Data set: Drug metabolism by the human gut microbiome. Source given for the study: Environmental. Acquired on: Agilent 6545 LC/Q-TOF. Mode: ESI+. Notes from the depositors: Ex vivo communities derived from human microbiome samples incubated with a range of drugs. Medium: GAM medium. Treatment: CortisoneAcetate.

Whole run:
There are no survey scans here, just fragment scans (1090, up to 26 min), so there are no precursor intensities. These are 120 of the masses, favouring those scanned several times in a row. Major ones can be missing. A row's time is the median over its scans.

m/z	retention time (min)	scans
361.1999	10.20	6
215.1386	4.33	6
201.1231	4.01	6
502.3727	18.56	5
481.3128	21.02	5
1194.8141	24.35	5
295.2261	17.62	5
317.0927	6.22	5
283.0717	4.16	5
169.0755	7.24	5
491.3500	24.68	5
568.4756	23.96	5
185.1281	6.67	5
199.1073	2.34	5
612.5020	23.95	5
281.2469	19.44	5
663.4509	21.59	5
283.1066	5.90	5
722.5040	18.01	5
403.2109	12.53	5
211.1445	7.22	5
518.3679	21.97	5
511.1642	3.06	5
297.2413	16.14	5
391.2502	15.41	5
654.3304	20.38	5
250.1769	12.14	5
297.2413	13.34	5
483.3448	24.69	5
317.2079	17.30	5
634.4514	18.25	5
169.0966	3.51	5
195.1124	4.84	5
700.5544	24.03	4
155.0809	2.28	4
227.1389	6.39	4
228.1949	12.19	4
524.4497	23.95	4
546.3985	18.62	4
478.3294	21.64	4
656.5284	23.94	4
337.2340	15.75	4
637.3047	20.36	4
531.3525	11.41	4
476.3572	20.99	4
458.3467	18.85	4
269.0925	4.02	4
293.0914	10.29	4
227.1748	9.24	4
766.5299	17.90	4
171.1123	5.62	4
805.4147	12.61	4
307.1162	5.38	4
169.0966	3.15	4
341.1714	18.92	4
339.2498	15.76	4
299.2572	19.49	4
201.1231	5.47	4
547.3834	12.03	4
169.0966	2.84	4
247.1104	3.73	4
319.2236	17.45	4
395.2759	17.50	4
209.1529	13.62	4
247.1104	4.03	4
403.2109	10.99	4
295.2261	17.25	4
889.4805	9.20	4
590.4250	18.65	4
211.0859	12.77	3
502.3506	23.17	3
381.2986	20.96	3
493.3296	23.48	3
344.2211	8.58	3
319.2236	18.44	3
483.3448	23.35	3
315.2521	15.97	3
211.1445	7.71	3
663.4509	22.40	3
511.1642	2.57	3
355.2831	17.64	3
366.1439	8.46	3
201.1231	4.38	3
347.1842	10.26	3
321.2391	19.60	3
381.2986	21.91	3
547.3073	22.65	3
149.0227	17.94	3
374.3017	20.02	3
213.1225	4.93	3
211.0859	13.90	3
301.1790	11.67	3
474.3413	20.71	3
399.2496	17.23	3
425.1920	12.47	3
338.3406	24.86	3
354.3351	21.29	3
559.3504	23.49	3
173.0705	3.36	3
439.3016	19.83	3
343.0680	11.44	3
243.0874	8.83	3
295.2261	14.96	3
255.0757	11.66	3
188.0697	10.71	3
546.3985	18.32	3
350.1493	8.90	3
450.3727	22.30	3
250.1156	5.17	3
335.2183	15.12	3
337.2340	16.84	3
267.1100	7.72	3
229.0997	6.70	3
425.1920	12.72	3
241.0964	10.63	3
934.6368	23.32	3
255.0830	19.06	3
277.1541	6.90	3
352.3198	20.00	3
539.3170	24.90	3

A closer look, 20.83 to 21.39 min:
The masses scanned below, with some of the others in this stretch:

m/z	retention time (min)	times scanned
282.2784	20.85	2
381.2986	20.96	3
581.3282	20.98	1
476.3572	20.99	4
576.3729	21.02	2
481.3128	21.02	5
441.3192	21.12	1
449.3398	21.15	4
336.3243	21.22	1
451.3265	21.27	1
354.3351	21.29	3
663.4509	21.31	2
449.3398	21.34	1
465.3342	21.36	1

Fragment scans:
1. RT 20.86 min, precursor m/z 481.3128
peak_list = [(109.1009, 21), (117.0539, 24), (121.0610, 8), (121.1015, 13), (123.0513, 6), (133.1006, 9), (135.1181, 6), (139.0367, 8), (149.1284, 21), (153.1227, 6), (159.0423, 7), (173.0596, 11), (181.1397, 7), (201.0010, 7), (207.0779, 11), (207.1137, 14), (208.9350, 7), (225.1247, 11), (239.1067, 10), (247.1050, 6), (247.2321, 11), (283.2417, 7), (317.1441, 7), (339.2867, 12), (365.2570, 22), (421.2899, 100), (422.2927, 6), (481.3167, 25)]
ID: Ion C25H46NaO7+, likely [M+Na]+ of C25H46O7; structure open. This ion alone may not settle the call. Confidence 0.93.
Annotated peaks:
m/z 109.1009 C8H13+
m/z 117.0539 C5H9O3+
m/z 121.0610 C6H10NaO+
m/z 121.1015 C9H13+
m/z 133.1006 C10H13+
m/z 139.0367 C5H8NaO3+
m/z 159.0423 C10H7O2+
m/z 173.0596 C11H9O2+
m/z 421.2899 C23H42NaO5+ loss of C2H4O2
m/z 481.3167 precursor

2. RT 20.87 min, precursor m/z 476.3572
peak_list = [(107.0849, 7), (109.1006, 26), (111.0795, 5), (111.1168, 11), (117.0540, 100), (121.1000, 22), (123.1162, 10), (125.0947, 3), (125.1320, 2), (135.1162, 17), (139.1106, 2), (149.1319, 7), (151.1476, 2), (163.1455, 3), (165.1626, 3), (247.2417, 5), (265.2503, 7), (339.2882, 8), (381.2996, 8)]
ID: Comes out with scan 1, and together they fit one molecule, C25H46O7, as [M+Na]+ there and [M+NH4]+ here. So this ion is probably C25H50NO7+.
Annotated peaks:
m/z 107.0849 C8H11+
m/z 109.1006 C8H13+
m/z 111.0795 C7H11O+
m/z 111.1168 C8H15+
m/z 117.0540 C5H9O3+
m/z 121.1000 C9H13+
m/z 123.1162 C9H15+
m/z 135.1162 C10H15+
m/z 149.1319 C11H17+
m/z 247.2417 C18H31+
m/z 265.2503 C18H33O+
m/z 339.2882 C21H39O3+
m/z 381.2996 C23H41O4+

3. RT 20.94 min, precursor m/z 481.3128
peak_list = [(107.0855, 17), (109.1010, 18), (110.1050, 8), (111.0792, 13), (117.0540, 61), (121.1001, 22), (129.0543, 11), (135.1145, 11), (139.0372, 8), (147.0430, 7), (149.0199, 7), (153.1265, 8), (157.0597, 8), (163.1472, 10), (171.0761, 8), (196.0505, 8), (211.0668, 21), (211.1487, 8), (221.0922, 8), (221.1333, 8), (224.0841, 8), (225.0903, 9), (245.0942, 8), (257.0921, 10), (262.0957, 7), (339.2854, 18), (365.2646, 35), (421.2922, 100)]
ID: Ion C25H46NaO7+, likely [M+Na]+ of C25H46O7; structure open. This ion alone may not settle the call. Confidence 0.93.
Annotated peaks:
m/z 107.0855 C8H11+
m/z 109.1010 C8H13+
m/z 111.0792 C7H11O+
m/z 117.0540 C5H9O3+
m/z 121.1001 C9H13+
m/z 129.0543 C6H9O3+
m/z 139.0372 C7H7O3+
m/z 147.0430 C9H7O2+
m/z 149.0199 C6H6NaO3+
m/z 153.1265 C10H17O+
m/z 163.1472 C12H19+

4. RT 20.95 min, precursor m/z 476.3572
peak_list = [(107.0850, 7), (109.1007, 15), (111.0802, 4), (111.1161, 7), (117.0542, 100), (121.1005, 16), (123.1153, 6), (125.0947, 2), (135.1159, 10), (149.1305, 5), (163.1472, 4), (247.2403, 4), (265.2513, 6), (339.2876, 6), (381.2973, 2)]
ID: Elutes with scan 1, and together they fit one molecule, C25H46O7, as [M+Na]+ there and [M+NH4]+ here. The ion is then C25H50NO7+.
Annotated peaks:
m/z 107.0850 C8H11+
m/z 109.1007 C8H13+
m/z 111.1161 C8H15+
m/z 117.0542 C5H9O3+
m/z 121.1005 C9H13+
m/z 123.1153 C9H15+
m/z 135.1159 C10H15+
m/z 265.2513 C18H33O+
m/z 339.2876 C21H39O3+

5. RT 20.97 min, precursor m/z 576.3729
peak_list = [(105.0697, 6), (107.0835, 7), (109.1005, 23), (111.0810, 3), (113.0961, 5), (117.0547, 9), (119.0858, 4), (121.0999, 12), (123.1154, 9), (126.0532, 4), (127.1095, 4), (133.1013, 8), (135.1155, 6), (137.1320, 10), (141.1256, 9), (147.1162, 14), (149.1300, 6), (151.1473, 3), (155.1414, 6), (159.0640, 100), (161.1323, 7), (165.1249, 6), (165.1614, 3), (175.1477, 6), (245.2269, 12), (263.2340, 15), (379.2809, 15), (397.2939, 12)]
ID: Ion C29H54NO10+, likely [M+NH4]+ of C29H50O10; structure open. Confidence 0.94.
Possible structures for C29H50O10 [M+NH4]+ (probability):
0.10 2,3-diacetyloxypropyl 9,10-diacetyloxyoctadecanoate, CCCCCCCCC(OC(C)=O)C(CCCCCCCC(=O)OCC(COC(C)=O)OC(C)=O)OC(C)=O
0.03 1,3-diacetyloxypropan-2-yl 9,10-diacetyloxyoctadecanoate, CCCCCCCCC(OC(C)=O)C(CCCCCCCC(=O)OC(COC(C)=O)COC(C)=O)OC(C)=O
0.87 other
Annotated peaks:
m/z 105.0697 C8H9+
m/z 109.1005 C8H13+
m/z 113.0961 C7H13O+
m/z 117.0547 C5H9O3+
m/z 121.0999 C9H13+
m/z 123.1154 C9H15+
m/z 133.1013 C10H13+
m/z 135.1155 C10H15+
m/z 137.1320 C10H17+
m/z 141.1256 C9H17O+
m/z 147.1162 C11H15+
m/z 155.1414 C10H19O+
m/z 159.0640 C7H11O4+
m/z 161.1323 C12H17+
m/z 175.1477 C13H19+
m/z 263.2340 C18H31O+
m/z 379.2809 C23H39O4+
m/z 397.2939 C23H41O5+

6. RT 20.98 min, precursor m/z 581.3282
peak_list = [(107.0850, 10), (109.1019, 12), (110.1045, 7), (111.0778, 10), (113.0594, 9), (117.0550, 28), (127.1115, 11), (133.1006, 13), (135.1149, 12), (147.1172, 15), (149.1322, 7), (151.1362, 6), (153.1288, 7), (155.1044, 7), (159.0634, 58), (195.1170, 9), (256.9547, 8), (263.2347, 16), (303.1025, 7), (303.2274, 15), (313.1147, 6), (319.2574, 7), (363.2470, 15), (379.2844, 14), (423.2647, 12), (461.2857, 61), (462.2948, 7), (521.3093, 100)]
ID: Comes out with scan 5, and together they fit one molecule, C29H50O10, as [M+NH4]+ there and [M+Na]+ here. So this ion is probably C29H50NaO10+.
Annotated peaks:
m/z 107.0850 C8H11+
m/z 111.0778 C5H12NaO+
m/z 113.0594 C6H9O2+
m/z 117.0550 C5H9O3+
m/z 127.1115 C8H15O+
m/z 133.1006 C10H13+
m/z 147.1172 C11H15+
m/z 149.1322 C11H17+
m/z 155.1044 C7H16NaO2+
m/z 159.0634 C7H11O4+
m/z 195.1170 C15H15+
m/z 303.1025 C11H20NaO8+
m/z 303.2274 C18H32NaO2+
m/z 319.2574 C19H36NaO2+
m/z 363.2470 C20H36NaO4+
m/z 379.2844 C23H39O4+

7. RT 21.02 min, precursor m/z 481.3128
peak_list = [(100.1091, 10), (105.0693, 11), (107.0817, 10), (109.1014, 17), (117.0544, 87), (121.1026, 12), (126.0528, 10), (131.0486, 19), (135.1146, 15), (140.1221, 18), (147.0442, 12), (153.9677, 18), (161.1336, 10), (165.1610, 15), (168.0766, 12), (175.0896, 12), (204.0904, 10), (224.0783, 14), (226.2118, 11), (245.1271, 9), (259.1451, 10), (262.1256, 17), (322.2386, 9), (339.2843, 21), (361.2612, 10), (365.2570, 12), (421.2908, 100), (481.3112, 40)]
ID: Ion C25H46NaO7+, likely [M+Na]+ of C25H46O7; structure open. This ion alone may not settle the call. Confidence 0.93.
Annotated peaks:
m/z 105.0693 C8H9+
m/z 109.1014 C8H13+
m/z 117.0544 C5H9O3+
m/z 131.0486 C9H7O+
m/z 147.0442 C9H7O2+
m/z 168.0766 C9H12O3+•
m/z 339.2843 C19H40NaO3+
m/z 421.2908 C23H42NaO5+ loss of C2H4O2
m/z 481.3112 precursor

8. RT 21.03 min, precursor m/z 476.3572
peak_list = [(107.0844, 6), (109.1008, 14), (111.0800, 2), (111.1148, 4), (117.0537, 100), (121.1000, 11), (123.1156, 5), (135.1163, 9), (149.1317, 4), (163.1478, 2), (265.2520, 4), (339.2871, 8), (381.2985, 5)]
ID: Comes out with scan 1, and together they fit one molecule, C25H46O7, as [M+Na]+ there and [M+NH4]+ here. So this ion is probably C25H50NO7+.
Annotated peaks:
m/z 107.0844 C8H11+
m/z 109.1008 C8H13+
m/z 117.0537 C5H9O3+
m/z 121.1000 C9H13+
m/z 123.1156 C9H15+
m/z 135.1163 C10H15+
m/z 265.2520 C18H33O+
m/z 339.2871 C21H39O3+
m/z 381.2985 C23H41O4+

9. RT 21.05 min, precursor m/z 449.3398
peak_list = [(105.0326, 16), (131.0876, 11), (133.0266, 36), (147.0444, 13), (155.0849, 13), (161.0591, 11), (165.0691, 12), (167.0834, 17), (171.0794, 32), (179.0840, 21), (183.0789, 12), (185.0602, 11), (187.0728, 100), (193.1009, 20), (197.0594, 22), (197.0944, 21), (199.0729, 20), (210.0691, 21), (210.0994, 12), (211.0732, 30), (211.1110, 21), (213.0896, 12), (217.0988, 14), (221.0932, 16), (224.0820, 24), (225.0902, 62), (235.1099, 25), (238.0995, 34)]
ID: Ion C31H45O2+, likely [M+H]+ of C31H44O2; structure open. Confidence 0.74.
Possible structures (probability):
0.09 Phytonadione epoxide, (E,2S,3R)-, CC(=CCC12OC1(C)C(=O)c1ccccc1C2=O)CCCC(C)CCCC(C)CCCC(C)C as [M+H-H2O]+
0.06 CC(C=CCC(C)CCCC(C)CCCC(C)C)=CC=C1C(=O)c2ccccc2C(=O)C1C as [M+H]+ (in silico)
0.03 C#CC(C)(CCCC(C)CCCC(C)CCCC(C)C)C1=C(C)C(=O)c2ccccc2C1=O as [M+H]+
0.82 other
Annotated peaks:
m/z 105.0326 C7H5O+
m/z 133.0266 C8H5O2+
m/z 147.0444 C9H7O2+
m/z 155.0849 C12H11+
m/z 161.0591 C10H9O2+
m/z 165.0691 C13H9+
m/z 167.0834 C13H11+
m/z 171.0794 C12H11O+
m/z 179.0840 C14H11+
m/z 183.0789 C13H11O+
m/z 193.1009 C15H13+
m/z 197.0594 C13H9O2+
m/z 197.0944 C14H13O+
m/z 199.0729 C13H11O2+
m/z 211.0732 C14H11O2+
m/z 211.1110 C15H15O+
m/z 213.0896 C14H13O2+
m/z 217.0988 C17H13+
m/z 224.0820 C15H12O2+•
m/z 225.0902 C15H13O2+
m/z 235.1099 C17H15O+

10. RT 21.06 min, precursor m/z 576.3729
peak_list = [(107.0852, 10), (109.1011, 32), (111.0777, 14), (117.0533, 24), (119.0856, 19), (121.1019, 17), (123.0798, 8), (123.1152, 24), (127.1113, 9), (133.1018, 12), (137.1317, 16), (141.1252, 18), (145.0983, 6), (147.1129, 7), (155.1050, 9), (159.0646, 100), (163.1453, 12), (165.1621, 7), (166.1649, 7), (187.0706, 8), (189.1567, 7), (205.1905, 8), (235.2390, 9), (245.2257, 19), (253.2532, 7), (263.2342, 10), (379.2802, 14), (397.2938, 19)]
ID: Tentative composition C29H54NO10+. Confidence 0.58.
Possible structures for C29H50O10 [M+NH4]+ (probability):
0.14 2,3-diacetyloxypropyl 9,10-diacetyloxyoctadecanoate, CCCCCCCCC(OC(C)=O)C(CCCCCCCC(=O)OCC(COC(C)=O)OC(C)=O)OC(C)=O
0.05 1,3-diacetyloxypropan-2-yl 9,10-diacetyloxyoctadecanoate, CCCCCCCCC(OC(C)=O)C(CCCCCCCC(=O)OC(COC(C)=O)COC(C)=O)OC(C)=O
0.81 other
Annotated peaks:
m/z 107.0852 C8H11+
m/z 109.1011 C8H13+
m/z 117.0533 C5H9O3+
m/z 119.0856 C9H11+
m/z 123.0798 C8H11O+
m/z 123.1152 C9H15+
m/z 127.1113 C8H15O+
m/z 137.1317 C10H17+
m/z 155.1050 C9H15O2+
m/z 159.0646 C7H11O4+
m/z 165.1621 C12H21+
m/z 245.2257 C18H29+
m/z 263.2342 C18H31O+
m/z 379.2802 C23H39O4+
m/z 397.2938 C23H41O5+

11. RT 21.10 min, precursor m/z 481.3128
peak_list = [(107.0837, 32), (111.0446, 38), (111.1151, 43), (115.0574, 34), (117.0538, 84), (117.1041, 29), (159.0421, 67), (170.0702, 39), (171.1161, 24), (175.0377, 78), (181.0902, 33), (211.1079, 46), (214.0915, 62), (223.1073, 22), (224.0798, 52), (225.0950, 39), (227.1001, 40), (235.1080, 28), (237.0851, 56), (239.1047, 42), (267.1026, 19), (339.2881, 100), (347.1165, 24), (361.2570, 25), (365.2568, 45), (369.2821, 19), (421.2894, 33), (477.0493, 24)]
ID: Ion C25H46NaO7+, likely [M+Na]+ of C25H46O7; structure open. This ion alone may not settle the call. Confidence 0.93.
Annotated peaks:
m/z 111.0446 C6H7O2+
m/z 111.1151 C8H15+
m/z 117.0538 C5H9O3+
m/z 159.0421 C10H7O2+
m/z 171.1161 C13H15+
m/z 175.0377 C10H7O3+
m/z 225.0950 C8H17O7+
m/z 339.2881 C21H39O3+
m/z 361.2570 C19H37O6+
m/z 421.2894 C23H42NaO5+ loss of C2H4O2

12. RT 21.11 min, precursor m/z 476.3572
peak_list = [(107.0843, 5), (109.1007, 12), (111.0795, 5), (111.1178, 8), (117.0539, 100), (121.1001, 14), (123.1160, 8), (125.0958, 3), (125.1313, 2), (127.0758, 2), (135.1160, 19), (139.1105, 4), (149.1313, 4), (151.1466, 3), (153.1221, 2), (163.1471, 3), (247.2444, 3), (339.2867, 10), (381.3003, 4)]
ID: This mass peaks at the same time as that of scan 1, and together they fit one molecule, C25H46O7, as [M+Na]+ there and [M+NH4]+ here. The ion is then C25H50NO7+.
Annotated peaks:
m/z 107.0843 C8H11+
m/z 109.1007 C8H13+
m/z 111.0795 C7H11O+
m/z 117.0539 C5H9O3+
m/z 121.1001 C9H13+
m/z 123.1160 C9H15+
m/z 135.1160 C10H15+
m/z 149.1313 C11H17+
m/z 339.2867 C21H39O3+
m/z 381.3003 C23H41O4+

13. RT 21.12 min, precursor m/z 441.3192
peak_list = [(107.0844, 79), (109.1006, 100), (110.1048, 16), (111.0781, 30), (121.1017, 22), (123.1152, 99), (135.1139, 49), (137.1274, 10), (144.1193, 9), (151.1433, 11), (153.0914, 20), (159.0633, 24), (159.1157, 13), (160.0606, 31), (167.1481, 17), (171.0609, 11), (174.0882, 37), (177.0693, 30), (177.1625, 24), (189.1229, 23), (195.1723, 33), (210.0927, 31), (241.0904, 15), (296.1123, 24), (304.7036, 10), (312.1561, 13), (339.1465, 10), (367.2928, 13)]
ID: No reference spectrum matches. Formula: undetermined. Low-mass fragments fit 159.1157 C12H15+, 121.1017 C9H13+, 109.1006 C8H13+, 107.0844 C8H11+.

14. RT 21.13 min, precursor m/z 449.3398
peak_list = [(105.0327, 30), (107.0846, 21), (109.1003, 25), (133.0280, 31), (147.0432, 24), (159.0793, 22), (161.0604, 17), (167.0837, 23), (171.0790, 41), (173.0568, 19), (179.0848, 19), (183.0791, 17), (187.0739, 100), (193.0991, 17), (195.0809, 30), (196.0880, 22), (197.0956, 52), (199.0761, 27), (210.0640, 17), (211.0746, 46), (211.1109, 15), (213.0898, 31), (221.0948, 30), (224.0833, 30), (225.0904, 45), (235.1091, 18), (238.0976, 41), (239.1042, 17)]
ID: Ion C31H45O2+, likely [M+H]+ of C31H44O2; structure open. Confidence 0.78. Class: Prenol lipids.
Possible structures (probability):
0.27 CC(=CCC1=C(C)C(=O)c2ccccc2C1=O)CCC=C(C)CCCC(C)CCCC(C)C as [M+H]+
0.09 Phytonadione epoxide, (E,2S,3R)-, CC(=CCC12OC1(C)C(=O)c1ccccc1C2=O)CCCC(C)CCCC(C)CCCC(C)C as [M+H-H2O]+
0.64 other
Annotated peaks:
m/z 105.0327 C7H5O+
m/z 107.0846 C8H11+
m/z 109.1003 C8H13+
m/z 133.0280 C8H5O2+
m/z 147.0432 C9H7O2+
m/z 159.0793 C11H11O+
m/z 167.0837 C13H11+
m/z 171.0790 C12H11O+
m/z 179.0848 C14H11+
m/z 183.0791 C13H11O+
m/z 187.0739 C12H11O2+
m/z 193.0991 C15H13+
m/z 196.0880 C14H12O+•
m/z 197.0956 C14H13O+
m/z 211.0746 C14H11O2+
m/z 211.1109 C15H15O+
m/z 213.0898 C14H13O2+
m/z 221.0948 C16H13O+
m/z 224.0833 C15H12O2+•
m/z 225.0904 C15H13O2+
m/z 235.1091 C17H15O+
m/z 238.0976 C16H14O2+•
m/z 239.1042 C16H15O2+

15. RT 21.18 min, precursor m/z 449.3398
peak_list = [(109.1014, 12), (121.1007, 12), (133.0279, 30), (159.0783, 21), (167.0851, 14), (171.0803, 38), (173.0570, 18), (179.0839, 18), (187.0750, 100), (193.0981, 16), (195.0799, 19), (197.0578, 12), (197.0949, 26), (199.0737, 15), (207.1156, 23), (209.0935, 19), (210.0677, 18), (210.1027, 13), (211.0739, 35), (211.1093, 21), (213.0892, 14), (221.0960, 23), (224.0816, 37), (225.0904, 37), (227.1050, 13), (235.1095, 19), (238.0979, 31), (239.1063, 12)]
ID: Ion C31H45O2+, likely [M+H]+ of C31H44O2; structure open. Confidence 0.75.
Possible structures (probability):
0.09 Phytonadione epoxide, (E,2S,3R)-, CC(=CCC12OC1(C)C(=O)c1ccccc1C2=O)CCCC(C)CCCC(C)CCCC(C)C as [M+H-H2O]+
0.06 CC(C=CCC(C)CCCC(C)CCCC(C)C)=CC=C1C(=O)c2ccccc2C(=O)C1C as [M+H]+ (in silico)
0.03 C#CC(C)(CCCC(C)CCCC(C)CCCC(C)C)C1=C(C)C(=O)c2ccccc2C1=O as [M+H]+
0.82 other
Annotated peaks:
m/z 109.1014 C8H13+
m/z 121.1007 C9H13+
m/z 133.0279 C8H5O2+
m/z 167.0851 C13H11+
m/z 171.0803 C12H11O+
m/z 179.0839 C14H11+
m/z 187.0750 C12H11O2+
m/z 195.0799 C14H11O+
m/z 197.0578 C13H9O2+
m/z 197.0949 C14H13O+
m/z 199.0737 C13H11O2+
m/z 207.1156 C16H15+
m/z 209.0935 C15H13O+
m/z 210.0677 C14H10O2+•
m/z 210.1027 C15H14O+•
m/z 211.0739 C14H11O2+
m/z 211.1093 C15H15O+
m/z 213.0892 C14H13O2+
m/z 221.0960 C16H13O+
m/z 224.0816 C15H12O2+•
m/z 225.0904 C15H13O2+
m/z 227.1050 C15H15O2+
m/z 235.1095 C17H15O+
m/z 238.0979 C16H14O2+•
m/z 239.1063 C16H15O2+

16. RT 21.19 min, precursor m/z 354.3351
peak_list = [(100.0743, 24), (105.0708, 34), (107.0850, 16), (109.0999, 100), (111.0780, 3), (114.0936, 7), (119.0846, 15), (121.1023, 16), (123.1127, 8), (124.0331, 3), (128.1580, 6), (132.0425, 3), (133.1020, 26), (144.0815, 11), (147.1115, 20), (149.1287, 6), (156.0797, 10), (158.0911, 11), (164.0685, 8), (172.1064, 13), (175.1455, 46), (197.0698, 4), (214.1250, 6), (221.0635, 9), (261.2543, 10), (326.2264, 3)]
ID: Tentative composition C22H44NO2+. A better scan would help confirm this.

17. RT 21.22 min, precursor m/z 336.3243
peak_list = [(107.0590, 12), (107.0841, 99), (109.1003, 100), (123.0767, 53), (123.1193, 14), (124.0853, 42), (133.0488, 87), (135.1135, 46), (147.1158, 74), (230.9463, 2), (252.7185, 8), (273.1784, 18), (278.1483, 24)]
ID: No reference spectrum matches. Formula: undetermined. Low-mass fragments fit 109.1003 C8H13+.

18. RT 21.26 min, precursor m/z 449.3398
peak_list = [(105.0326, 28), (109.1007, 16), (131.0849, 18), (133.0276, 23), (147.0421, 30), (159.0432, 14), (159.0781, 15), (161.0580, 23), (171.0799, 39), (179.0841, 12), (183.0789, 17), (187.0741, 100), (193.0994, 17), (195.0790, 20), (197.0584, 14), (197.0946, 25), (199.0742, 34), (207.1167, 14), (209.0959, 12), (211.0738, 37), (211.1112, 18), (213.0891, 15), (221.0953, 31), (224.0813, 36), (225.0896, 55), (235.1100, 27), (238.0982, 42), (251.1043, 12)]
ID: Ion C31H45O2+, likely [M+H]+ of C31H44O2; structure open. Confidence 0.76.
Possible structures (probability):
0.09 Phytonadione epoxide, (E,2S,3R)-, CC(=CCC12OC1(C)C(=O)c1ccccc1C2=O)CCCC(C)CCCC(C)CCCC(C)C as [M+H-H2O]+
0.06 CC(C=CCC(C)CCCC(C)CCCC(C)C)=CC=C1C(=O)c2ccccc2C(=O)C1C as [M+H]+ (in silico)
0.03 C#CC(C)(CCCC(C)CCCC(C)CCCC(C)C)C1=C(C)C(=O)c2ccccc2C1=O as [M+H]+
0.82 other
Annotated peaks:
m/z 105.0326 C7H5O+
m/z 109.1007 C8H13+
m/z 131.0849 C10H11+
m/z 133.0276 C8H5O2+
m/z 159.0432 C10H7O2+
m/z 161.0580 C10H9O2+
m/z 171.0799 C12H11O+
m/z 179.0841 C14H11+
m/z 183.0789 C13H11O+
m/z 187.0741 C12H11O2+
m/z 193.0994 C15H13+
m/z 195.0790 C14H11O+
m/z 197.0584 C13H9O2+
m/z 197.0946 C14H13O+
m/z 199.0742 C13H11O2+
m/z 207.1167 C16H15+
m/z 209.0959 C15H13O+
m/z 211.0738 C14H11O2+
m/z 211.1112 C15H15O+
m/z 213.0891 C14H13O2+
m/z 221.0953 C16H13O+
m/z 224.0813 C15H12O2+•
m/z 225.0896 C15H13O2+
m/z 235.1100 C17H15O+
m/z 238.0982 C16H14O2+•
m/z 251.1043 C17H15O2+

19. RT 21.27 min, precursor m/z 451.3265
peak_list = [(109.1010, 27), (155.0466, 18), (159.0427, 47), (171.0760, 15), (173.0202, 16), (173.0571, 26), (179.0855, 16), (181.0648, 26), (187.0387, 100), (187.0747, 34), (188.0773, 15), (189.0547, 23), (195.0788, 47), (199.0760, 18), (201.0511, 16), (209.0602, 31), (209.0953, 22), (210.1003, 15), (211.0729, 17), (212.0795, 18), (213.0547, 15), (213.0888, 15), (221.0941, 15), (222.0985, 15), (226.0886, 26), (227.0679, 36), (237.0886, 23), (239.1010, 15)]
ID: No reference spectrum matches. Formula: undetermined. Low-mass fragments fit 109.1010 C8H13+.

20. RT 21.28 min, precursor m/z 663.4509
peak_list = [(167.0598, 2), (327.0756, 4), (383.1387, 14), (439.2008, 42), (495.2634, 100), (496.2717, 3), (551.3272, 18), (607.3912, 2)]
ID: Likely Tris(2,4-di-tert-butylphenyl)phosphate, CC(C)(C)c1ccc(OP(=O)(Oc2ccc(C(C)(C)C)cc2C(C)(C)C)Oc2ccc(C(C)(C)C)cc2C(C)(C)C)c(C(C)(C)C)c1 (C42H63O4P, [M+H]+). Confidence 0.81.
Possible structures for C42H63O4P [M+H]+ (probability):
0.81 Tris(2,4-di-tert-butylphenyl)phosphate, CC(C)(C)c1ccc(OP(=O)(Oc2ccc(C(C)(C)C)cc2C(C)(C)C)Oc2ccc(C(C)(C)C)cc2C(C)(C)C)c(C(C)(C)C)c1
0.19 other
Annotated peaks:
m/z 327.0756 C18H16O4P+
m/z 383.1387 C22H24O4P+
m/z 439.2008 C26H32O4P+
m/z 495.2634 C30H40O4P+
m/z 551.3272 C34H48O4P+

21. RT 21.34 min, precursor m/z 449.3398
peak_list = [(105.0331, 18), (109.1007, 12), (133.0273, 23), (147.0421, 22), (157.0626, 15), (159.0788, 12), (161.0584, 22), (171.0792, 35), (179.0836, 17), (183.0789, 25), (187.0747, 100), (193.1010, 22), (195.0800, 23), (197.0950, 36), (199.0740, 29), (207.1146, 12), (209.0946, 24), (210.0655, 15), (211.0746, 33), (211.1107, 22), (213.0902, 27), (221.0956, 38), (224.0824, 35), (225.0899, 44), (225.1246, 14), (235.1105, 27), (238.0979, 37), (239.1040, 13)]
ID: Ion C31H45O2+, likely [M+H]+ of C31H44O2; structure open. Confidence 0.76. Class: Prenol lipids.
Possible structures (probability):
0.09 Phytonadione epoxide, (E,2S,3R)-, CC(=CCC12OC1(C)C(=O)c1ccccc1C2=O)CCCC(C)CCCC(C)CCCC(C)C as [M+H-H2O]+
0.06 CC(C=CCC(C)CCCC(C)CCCC(C)C)=CC=C1C(=O)c2ccccc2C(=O)C1C as [M+H]+ (in silico)
0.03 C#CC(C)(CCCC(C)CCCC(C)CCCC(C)C)C1=C(C)C(=O)c2ccccc2C1=O as [M+H]+
0.82 other
Annotated peaks:
m/z 105.0331 C7H5O+
m/z 109.1007 C8H13+
m/z 133.0273 C8H5O2+
m/z 147.0421 C9H7O2+
m/z 159.0788 C11H11O+
m/z 161.0584 C10H9O2+
m/z 171.0792 C12H11O+
m/z 179.0836 C14H11+
m/z 183.0789 C13H11O+
m/z 187.0747 C12H11O2+
m/z 193.1010 C15H13+
m/z 195.0800 C14H11O+
m/z 197.0950 C14H13O+
m/z 199.0740 C13H11O2+
m/z 207.1146 C16H15+
m/z 209.0946 C15H13O+
m/z 210.0655 C14H10O2+•
m/z 211.0746 C14H11O2+
m/z 211.1107 C15H15O+
m/z 213.0902 C14H13O2+
m/z 221.0956 C16H13O+
m/z 224.0824 C15H12O2+•
m/z 225.0899 C15H13O2+
m/z 225.1246 C16H17O+
m/z 235.1105 C17H15O+
m/z 238.0979 C16H14O2+•

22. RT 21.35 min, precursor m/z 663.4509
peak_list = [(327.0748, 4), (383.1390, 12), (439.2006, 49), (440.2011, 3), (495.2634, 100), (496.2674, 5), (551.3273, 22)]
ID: Likely Tris(2,4-di-tert-butylphenyl)phosphate, CC(C)(C)c1ccc(OP(=O)(Oc2ccc(C(C)(C)C)cc2C(C)(C)C)Oc2ccc(C(C)(C)C)cc2C(C)(C)C)c(C(C)(C)C)c1 (C42H63O4P, [M+H]+). Confidence 0.82. Class: Organic phosphoric acids and derivatives.
Possible structures for C42H63O4P [M+H]+ (probability):
0.82 Tris(2,4-di-tert-butylphenyl)phosphate, CC(C)(C)c1ccc(OP(=O)(Oc2ccc(C(C)(C)C)cc2C(C)(C)C)Oc2ccc(C(C)(C)C)cc2C(C)(C)C)c(C(C)(C)C)c1
0.18 other
Annotated peaks:
m/z 383.1390 C22H24O4P+
m/z 439.2006 C26H32O4P+
m/z 495.2634 C30H40O4P+
m/z 551.3273 C34H48O4P+

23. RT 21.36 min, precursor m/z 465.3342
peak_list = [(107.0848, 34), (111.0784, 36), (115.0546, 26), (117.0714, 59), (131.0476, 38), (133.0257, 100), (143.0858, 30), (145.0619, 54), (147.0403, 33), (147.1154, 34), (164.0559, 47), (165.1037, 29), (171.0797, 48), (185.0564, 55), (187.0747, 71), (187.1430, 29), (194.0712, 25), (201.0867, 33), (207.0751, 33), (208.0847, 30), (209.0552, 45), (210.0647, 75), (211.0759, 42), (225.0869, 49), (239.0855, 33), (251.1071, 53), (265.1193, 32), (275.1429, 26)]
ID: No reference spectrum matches. Formula: undetermined. Low-mass fragments fit 143.0858 C11H11+, 115.0546 C9H7+, 107.0848 C8H11+.

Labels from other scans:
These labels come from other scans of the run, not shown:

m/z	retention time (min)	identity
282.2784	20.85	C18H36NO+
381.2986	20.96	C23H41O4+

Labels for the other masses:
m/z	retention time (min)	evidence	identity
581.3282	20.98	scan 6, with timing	probably [M+Na]+ of the molecule that gives 576.3729 (C29H50O10)
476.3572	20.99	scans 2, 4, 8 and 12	probably C25H46O7 [M+NH4]+
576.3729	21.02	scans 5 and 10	probably C29H50O10 [M+NH4]+
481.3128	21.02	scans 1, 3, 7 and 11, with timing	probably [M+Na]+ of the molecule that gives 476.3572 (C25H46O7)
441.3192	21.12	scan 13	unlabelled
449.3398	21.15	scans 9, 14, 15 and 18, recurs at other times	probably C31H44O2 [M+H]+ (perhaps background, or a peak's tail)
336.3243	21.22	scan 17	unlabelled
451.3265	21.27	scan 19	unlabelled
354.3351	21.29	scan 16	tentatively C22H44NO2+
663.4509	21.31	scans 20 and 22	likely Tris(2,4-di-tert-butylphenyl)phosphate, C42H63O4P [M+H]+, usually a lab contaminant
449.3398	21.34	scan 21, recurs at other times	probably C31H44O2 [M+H]+ (perhaps background, or a peak's tail)
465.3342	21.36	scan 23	unlabelled

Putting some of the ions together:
- At 20.99 min, 2 masses probably come from one molecule, C25H46O7: 476.3572 [M+NH4]+ and 481.3128 [M+Na]+.
- At 21.02 min, 2 masses probably come from one molecule, C29H50O10: 576.3729 [M+NH4]+ and 581.3282 [M+Na]+.